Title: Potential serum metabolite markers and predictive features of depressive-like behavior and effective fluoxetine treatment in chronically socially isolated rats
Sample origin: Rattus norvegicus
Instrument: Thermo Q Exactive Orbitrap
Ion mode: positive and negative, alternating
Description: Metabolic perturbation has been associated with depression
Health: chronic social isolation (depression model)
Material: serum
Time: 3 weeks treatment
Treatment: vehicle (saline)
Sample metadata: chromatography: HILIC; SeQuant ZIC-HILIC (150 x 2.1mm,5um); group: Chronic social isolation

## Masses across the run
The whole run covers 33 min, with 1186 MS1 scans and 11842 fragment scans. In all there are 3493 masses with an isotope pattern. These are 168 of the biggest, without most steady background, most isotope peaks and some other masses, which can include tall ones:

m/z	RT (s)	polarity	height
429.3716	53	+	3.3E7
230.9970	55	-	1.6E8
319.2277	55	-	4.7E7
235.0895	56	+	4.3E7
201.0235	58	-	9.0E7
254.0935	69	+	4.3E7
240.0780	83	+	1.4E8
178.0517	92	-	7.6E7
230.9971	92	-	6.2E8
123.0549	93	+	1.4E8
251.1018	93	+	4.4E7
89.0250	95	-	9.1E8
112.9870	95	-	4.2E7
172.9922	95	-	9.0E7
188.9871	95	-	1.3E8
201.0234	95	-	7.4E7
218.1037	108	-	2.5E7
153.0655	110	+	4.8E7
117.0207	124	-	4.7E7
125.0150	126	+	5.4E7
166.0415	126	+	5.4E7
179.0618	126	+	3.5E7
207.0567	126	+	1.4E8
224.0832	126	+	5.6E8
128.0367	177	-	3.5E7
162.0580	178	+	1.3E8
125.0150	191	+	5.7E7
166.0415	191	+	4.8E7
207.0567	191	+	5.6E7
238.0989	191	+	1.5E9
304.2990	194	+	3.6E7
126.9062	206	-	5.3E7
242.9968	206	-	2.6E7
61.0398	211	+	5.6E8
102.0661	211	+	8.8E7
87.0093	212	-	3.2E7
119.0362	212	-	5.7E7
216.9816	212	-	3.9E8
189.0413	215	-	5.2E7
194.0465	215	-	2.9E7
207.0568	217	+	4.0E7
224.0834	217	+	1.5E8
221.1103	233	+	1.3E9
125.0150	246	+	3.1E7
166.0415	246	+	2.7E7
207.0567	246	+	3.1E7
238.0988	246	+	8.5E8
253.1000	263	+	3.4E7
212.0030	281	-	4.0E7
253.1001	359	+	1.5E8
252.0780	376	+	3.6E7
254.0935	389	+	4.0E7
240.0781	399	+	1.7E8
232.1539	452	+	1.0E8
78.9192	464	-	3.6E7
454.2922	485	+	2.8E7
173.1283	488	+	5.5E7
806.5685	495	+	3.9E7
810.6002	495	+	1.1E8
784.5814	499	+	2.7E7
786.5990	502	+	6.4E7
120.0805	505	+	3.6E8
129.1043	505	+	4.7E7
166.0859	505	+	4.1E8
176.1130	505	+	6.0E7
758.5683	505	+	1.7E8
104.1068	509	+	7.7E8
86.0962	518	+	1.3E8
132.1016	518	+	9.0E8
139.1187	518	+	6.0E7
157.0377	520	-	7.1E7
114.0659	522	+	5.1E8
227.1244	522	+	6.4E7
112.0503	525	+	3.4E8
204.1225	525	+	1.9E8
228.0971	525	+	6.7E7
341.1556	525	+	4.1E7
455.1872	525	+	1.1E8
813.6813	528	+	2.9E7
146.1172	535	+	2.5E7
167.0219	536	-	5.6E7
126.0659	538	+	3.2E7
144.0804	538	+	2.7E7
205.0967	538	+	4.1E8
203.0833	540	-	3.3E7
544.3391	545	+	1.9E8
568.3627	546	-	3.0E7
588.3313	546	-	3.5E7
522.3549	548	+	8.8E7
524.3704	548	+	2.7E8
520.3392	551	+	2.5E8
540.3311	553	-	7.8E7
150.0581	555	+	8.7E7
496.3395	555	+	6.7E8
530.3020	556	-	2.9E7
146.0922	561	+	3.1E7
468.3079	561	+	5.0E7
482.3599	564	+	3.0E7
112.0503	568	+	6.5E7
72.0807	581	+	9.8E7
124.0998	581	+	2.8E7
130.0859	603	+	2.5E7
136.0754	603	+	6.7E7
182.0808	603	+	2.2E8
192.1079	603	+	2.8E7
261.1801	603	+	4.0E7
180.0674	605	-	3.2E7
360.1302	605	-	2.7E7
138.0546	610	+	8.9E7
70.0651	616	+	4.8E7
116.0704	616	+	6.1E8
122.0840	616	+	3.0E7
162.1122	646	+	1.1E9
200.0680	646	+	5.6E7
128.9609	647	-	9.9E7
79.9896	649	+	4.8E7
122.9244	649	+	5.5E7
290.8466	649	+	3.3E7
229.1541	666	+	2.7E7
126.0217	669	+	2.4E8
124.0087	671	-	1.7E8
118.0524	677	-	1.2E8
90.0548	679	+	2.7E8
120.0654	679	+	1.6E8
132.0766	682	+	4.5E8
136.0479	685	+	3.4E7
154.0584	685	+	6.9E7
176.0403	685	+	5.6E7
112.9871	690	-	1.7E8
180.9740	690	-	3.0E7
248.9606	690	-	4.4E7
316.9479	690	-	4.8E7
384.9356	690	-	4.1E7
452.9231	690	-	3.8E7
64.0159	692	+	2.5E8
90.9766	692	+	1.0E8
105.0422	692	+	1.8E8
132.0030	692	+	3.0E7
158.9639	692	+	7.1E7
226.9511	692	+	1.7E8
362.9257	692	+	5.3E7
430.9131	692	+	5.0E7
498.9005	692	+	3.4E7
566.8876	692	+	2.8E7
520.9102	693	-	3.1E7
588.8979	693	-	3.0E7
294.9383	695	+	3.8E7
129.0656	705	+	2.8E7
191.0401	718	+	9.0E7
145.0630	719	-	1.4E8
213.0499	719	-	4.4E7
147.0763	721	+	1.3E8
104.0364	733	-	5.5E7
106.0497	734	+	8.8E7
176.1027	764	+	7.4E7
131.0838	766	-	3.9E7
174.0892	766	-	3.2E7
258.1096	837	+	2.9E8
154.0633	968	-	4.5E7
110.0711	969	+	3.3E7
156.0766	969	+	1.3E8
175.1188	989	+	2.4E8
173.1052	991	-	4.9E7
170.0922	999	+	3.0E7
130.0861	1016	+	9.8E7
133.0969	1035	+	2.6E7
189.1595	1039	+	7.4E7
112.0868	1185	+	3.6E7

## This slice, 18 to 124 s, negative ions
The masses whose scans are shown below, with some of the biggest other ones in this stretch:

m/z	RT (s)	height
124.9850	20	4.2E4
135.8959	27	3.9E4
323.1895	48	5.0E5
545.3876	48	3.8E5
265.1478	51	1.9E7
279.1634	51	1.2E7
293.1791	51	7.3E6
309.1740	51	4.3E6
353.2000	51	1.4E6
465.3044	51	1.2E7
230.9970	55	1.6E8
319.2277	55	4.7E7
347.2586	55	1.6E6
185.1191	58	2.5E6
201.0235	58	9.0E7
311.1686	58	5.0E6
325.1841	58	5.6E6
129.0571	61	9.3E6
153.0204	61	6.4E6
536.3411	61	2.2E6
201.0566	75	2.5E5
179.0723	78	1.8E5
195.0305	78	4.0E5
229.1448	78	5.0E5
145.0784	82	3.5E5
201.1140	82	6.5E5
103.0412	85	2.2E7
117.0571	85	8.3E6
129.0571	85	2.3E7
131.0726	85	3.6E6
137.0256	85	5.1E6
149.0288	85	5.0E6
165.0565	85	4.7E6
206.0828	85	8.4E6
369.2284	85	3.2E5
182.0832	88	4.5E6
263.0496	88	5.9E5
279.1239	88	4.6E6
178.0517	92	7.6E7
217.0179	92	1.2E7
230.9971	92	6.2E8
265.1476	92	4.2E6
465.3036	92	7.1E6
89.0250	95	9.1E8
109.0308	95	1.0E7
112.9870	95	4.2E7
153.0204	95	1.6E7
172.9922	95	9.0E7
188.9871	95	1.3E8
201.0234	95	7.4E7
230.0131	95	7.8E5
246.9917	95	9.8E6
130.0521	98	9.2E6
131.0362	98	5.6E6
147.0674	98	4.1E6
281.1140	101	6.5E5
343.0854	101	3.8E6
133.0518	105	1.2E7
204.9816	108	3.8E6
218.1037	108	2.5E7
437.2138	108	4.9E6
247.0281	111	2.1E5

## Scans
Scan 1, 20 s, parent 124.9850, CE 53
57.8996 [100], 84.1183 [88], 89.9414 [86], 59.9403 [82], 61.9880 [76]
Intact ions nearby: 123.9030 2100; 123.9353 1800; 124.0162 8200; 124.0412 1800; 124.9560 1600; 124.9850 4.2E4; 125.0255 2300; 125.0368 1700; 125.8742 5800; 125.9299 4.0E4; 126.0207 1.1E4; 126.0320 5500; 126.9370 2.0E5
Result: Reads as inorganic or metal-containing ion. (p = 0.65)

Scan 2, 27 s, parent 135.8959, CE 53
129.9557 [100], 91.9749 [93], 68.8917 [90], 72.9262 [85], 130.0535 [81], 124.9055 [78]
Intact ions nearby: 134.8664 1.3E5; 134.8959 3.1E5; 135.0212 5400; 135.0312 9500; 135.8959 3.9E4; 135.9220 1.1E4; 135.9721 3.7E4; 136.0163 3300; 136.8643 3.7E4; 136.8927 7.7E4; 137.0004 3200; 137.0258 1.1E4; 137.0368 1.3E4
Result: Reads as inorganic or metal-containing ion. (p = 0.65) The spectrum may be mixed.

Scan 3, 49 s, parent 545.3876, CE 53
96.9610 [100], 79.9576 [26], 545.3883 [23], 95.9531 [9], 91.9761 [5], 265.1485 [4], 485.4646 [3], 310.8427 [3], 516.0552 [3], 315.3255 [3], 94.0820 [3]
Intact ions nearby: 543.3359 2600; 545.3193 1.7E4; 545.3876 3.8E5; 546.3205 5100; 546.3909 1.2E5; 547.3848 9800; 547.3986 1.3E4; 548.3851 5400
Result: Ranked ion formulas (unconfirmed): C30H57O6S-, score 0.87. The first would be C30H58O6S as [M-H]-. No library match.

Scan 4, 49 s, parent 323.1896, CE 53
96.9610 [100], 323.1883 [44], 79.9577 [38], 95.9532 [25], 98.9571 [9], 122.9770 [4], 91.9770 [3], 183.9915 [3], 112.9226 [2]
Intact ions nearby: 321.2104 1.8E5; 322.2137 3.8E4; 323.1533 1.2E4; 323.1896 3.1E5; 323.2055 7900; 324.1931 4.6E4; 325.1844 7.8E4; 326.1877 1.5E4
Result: C15H31O5S-; most likely C15H32O5S as [M-H]-. No structure assigned. (p = 0.96). Class: Organic sulfuric acids and derivatives.
Structure candidates for C15H32O5S [M-H]-, most likely first: 2-tridecoxyethyl hydrogen sulfate, CCCCCCCCCCCCCOCCOS(=O)(=O)O 61%; none of these 39%
Peak formulas, by exact mass: 96.9610 = HO4S-; 122.9770 = C2H3O4S-; 323.1883 = C15H31O5S- precursor

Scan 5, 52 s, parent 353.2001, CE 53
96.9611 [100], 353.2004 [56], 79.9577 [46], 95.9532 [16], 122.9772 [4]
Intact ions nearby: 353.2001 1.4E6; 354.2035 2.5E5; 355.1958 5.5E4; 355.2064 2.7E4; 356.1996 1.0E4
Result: C16H33O6S-; most likely C16H34O6S as [M-H]-. No structure assigned. (p = 0.89).
Structure candidates for C16H34O6S [M-H]-, most likely first: 2-(2-dodecoxyethoxy)ethyl hydrogen sulfate, CCCCCCCCCCCCOCCOCCOS(=O)(=O)O 55%; none of these 45%
Peak formulas, by exact mass: 96.9611 = HO4S-; 353.2004 = C16H33O6S- precursor

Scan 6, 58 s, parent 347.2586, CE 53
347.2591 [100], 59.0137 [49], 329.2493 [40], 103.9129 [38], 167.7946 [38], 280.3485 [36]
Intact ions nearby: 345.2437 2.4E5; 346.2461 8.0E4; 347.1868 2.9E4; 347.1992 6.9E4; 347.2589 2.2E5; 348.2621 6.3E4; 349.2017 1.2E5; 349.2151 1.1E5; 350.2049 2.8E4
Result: Ion formula C22H35O3-; adduct and structure open.

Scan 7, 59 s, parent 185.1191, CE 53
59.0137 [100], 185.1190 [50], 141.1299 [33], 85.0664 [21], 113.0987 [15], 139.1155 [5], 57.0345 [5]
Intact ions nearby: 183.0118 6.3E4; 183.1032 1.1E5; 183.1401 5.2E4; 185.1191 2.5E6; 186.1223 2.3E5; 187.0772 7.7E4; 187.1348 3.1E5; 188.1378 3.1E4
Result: Ion formula C10H17O3-; adduct and structure open. (p = 0.92).
Peak formulas, by exact mass: 57.0345 = C3H5O-; 59.0137 = C2H3O2-; 85.0664 = C5H9O-; 141.1299 = C9H17O- loss of CO2; 185.1190 = C10H17O3- precursor

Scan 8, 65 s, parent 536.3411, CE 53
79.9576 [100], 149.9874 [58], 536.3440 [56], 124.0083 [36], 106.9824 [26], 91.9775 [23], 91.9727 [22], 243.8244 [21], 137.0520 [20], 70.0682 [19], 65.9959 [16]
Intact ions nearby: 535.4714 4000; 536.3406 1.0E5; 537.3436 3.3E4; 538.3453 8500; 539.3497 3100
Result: Ranked ion formulas (unconfirmed): C30H50NO5S-, score 0.74. The first would be C30H51NO5S as [M-H]-. Under C30H50NO5S-: assigned product ions: 149.9874 C3H4NO4S-, 124.0083 C2H6NO3S-. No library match.

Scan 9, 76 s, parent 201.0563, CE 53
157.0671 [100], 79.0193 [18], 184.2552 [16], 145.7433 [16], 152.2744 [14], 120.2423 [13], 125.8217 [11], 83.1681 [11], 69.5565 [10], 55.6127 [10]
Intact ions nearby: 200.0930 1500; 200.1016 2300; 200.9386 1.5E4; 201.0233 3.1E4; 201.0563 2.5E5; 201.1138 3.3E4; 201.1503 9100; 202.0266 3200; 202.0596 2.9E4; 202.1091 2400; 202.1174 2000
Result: Tentative composition C12H9O3-. This scan alone may not settle the call. (p = 0.86).
Peak formulas, by exact mass: 79.0193 = C5H3O-; 157.0671 = C11H9O- loss of CO2

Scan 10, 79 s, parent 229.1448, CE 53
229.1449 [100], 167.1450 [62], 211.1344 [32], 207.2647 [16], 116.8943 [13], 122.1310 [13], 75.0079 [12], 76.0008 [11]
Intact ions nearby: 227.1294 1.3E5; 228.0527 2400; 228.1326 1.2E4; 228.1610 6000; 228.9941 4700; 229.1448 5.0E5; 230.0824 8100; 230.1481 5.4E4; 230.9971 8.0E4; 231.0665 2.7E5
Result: C12H21O4-; most likely C12H22O4 as [M-H]-. No structure assigned. (p = 0.83).
Structure candidates for C12H22O4 [M-H]-, most likely first: Dodecanedioic acid, O=C(O)CCCCCCCCCCC(=O)O 49%; none of these 51%
Peak formulas, by exact mass: 167.1450 = C11H19O- loss of CH2O3; 211.1344 = C12H19O3- loss of H2O; 229.1449 = C12H21O4- precursor

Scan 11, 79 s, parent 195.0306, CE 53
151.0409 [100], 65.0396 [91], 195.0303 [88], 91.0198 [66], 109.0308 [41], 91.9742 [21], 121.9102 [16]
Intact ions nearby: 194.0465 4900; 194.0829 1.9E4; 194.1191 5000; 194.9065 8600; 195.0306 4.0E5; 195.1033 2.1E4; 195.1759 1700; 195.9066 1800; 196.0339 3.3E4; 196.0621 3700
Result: C9H7O5-; most likely C9H8O5 as [M-H]-. No structure assigned. (p = 0.86).
Structure candidates for C9H8O5 [M-H]-, most likely first: (3-carboxyoxyphenyl) acetate, CC(=O)Oc1cccc(OC(=O)O)c1 16%; none of these 84%
Peak formulas, by exact mass: 65.0396 = C5H5-; 109.0308 = C6H5O2- loss of C3H2O3; 151.0409 = C8H7O3- loss of CO2; 195.0303 = C9H7O5- precursor

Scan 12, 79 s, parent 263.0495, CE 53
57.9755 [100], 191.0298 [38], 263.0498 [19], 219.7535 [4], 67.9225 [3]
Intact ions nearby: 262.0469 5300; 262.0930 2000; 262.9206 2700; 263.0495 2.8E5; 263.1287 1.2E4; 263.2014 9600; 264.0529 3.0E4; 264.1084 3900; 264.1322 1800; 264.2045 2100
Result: C12H11N2O3S-; most likely C12H12N2O3S as [M-H]-. No structure assigned. (p = 0.78).
Peak formulas, by exact mass: 57.9755 = CNS-; 191.0298 = C9H7N2OS- loss of C3H4O2; 263.0498 = C12H11N2O3S- precursor

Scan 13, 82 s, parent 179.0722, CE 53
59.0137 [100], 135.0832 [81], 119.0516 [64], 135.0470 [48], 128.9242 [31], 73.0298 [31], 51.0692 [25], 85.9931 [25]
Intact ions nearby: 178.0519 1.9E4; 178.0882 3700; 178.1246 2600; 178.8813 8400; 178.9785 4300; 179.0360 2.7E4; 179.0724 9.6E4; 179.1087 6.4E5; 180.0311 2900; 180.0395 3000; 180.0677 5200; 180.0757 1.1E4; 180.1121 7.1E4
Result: Neutral losses: CO2 to 135.0832, C2H4O2 to 119.0516. Formula: undetermined. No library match. The spectrum may be mixed.

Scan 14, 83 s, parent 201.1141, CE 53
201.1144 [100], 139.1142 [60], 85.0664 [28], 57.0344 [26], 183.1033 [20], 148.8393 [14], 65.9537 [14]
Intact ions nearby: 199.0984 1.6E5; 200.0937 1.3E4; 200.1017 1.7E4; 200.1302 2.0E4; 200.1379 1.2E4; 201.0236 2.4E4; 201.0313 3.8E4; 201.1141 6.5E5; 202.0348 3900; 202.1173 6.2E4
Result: Neutral losses: H2O to 183.1033. Formula: undetermined. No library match.

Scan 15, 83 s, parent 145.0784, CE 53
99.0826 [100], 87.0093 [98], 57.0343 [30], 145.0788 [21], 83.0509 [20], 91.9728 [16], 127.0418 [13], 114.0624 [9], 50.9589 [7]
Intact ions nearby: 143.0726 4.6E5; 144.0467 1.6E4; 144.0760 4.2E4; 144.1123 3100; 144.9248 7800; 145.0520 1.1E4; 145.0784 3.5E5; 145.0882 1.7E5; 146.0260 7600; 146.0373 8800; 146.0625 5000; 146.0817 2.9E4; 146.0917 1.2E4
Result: Formula: undetermined. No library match.

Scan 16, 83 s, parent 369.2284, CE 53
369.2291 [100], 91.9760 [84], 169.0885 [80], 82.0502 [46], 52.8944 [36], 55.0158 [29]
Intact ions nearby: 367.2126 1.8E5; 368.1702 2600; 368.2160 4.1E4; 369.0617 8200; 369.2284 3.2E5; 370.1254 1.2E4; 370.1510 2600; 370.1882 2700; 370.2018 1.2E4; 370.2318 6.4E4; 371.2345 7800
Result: [M-H]- of C20H34O6; a weak lead is TXB2, CCCCCC(O)C=CC1OC(O)CC(O)C1CC=CCCCC(=O)O or something close to it. (p = 0.52).
Structure candidates for C20H34O6 [M-H]-, most likely first: TXB2, CCCCCC(O)C=CC1OC(O)CC(O)C1CC=CCCCC(=O)O 48%; none of these 52%
Peak formulas, by exact mass: 169.0885 = C9H13O3-; 369.2291 = C20H33O6- precursor

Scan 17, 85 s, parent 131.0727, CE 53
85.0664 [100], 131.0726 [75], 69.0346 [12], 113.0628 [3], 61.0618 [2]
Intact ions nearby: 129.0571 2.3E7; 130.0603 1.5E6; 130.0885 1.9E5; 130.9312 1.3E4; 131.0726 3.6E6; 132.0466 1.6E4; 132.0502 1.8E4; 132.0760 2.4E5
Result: Formula: undetermined. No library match.

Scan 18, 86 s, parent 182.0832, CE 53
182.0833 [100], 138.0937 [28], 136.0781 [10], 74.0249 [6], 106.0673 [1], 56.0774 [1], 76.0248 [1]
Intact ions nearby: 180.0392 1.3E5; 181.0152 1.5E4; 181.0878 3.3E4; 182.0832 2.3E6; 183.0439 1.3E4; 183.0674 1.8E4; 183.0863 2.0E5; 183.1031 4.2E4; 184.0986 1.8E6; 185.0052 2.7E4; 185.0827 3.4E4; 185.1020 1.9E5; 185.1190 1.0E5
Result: Ion formula C9H12NO3-; adduct and structure open. (p = 0.91).
Peak formulas, by exact mass: 74.0249 = C2H4NO2-; 106.0673 = C7H8N- loss of C2H4O3; 136.0781 = C8H10NO- loss of CH2O2; 138.0937 = C8H12NO- loss of CO2; 182.0833 = C9H12NO3- precursor

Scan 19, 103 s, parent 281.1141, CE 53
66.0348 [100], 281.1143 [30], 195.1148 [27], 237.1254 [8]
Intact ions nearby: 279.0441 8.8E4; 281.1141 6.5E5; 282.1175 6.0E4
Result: Formula only (level 4): C13H18N2O5, [M-H]-.
Peak formulas, by exact mass: 66.0348 = C4H4N-; 195.1148 = C10H15N2O2- loss of C3H2O3; 237.1254 = C12H17N2O3- loss of CO2; 281.1143 = C13H17N2O5- precursor

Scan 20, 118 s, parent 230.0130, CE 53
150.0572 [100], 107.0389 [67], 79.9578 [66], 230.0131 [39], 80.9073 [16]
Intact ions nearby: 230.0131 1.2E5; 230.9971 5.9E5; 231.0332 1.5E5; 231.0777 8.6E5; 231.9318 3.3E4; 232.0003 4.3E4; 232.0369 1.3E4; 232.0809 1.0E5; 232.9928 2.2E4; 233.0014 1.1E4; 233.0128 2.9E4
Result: [M-H]- of C8H9NO5S: Paracetamol sulfate, CC(=O)Nc1ccc(OS(=O)(=O)O)cc1. (p = 0.91).
Structure candidates for C8H9NO5S [M-H]-, most likely first: Paracetamol sulfate, CC(=O)Nc1ccc(OS(=O)(=O)O)cc1 91%; none of these 9%
Peak formulas, by exact mass: 107.0389 = C6H5NO-•; 150.0572 = C8H8NO2- (*Oc1ccc(NC(C)=O)cc1); 230.0131 = C8H8NO5S- precursor

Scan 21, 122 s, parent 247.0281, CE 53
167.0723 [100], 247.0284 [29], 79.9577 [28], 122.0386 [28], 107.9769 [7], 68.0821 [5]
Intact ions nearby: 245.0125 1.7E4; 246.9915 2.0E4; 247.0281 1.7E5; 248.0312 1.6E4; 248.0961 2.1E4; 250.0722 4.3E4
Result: Ion formula C9H11O6S-; adduct and structure open. (p = 0.98).
Peak formulas, by exact mass: 122.0386 = C7H6O2-•; 167.0723 = C9H11O3- loss of SO3; 247.0284 = C9H11O6S- precursor

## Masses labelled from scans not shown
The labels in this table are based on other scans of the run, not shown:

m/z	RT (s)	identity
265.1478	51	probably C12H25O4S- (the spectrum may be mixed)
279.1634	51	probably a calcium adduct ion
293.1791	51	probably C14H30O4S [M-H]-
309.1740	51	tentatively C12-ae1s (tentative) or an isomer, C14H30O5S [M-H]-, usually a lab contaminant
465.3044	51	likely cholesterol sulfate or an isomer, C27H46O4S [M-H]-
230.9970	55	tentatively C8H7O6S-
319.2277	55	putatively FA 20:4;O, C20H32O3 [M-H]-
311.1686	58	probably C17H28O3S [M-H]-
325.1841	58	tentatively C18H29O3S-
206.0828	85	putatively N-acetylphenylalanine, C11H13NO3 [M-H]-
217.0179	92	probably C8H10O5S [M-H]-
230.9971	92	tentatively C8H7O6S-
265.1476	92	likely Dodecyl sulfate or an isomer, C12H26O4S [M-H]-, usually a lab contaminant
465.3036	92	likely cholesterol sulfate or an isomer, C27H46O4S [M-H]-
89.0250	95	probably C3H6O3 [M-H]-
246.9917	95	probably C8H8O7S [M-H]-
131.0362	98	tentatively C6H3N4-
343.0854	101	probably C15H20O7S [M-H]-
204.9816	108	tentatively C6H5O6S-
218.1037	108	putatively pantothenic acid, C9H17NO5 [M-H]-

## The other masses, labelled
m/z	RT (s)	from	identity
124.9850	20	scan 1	probably an inorganic or metal-containing ion
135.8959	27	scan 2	probably an inorganic or metal-containing ion
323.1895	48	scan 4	probably C15H32O5S [M-H]-
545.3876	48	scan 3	no label
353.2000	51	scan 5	probably C16H34O6S [M-H]-
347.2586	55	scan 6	probably C22H35O3-
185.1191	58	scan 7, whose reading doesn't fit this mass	no label
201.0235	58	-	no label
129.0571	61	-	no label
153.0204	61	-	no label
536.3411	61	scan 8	no label
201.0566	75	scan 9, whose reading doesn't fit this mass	no label
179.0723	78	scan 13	no label
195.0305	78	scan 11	probably C9H8O5 [M-H]-
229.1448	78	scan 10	probably C12H22O4 [M-H]-
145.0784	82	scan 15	no label
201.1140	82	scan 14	no label
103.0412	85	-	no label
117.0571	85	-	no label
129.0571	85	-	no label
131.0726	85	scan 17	no label
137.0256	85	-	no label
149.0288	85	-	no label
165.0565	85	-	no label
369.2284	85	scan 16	tentatively TXB2 or an isomer, C20H34O6 [M-H]-
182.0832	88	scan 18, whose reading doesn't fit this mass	no label
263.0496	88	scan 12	probably C12H12N2O3S [M-H]-
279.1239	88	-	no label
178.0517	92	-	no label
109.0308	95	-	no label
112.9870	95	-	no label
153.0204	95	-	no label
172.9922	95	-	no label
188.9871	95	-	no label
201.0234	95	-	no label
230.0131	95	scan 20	Paracetamol sulfate, C8H9NO5S [M-H]-
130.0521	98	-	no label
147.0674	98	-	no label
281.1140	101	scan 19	probably C13H18N2O5 [M-H]-
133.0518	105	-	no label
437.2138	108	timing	probably [2M-H]- of the molecule that gives 218.1037 (putatively pantothenic acid)
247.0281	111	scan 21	C9H11O6S-

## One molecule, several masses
- At 108 s, 2 masses probably come from one molecule, putatively pantothenic acid (C9H17NO5): 218.1037 [M-H]- and 437.2138 [2M-H]-.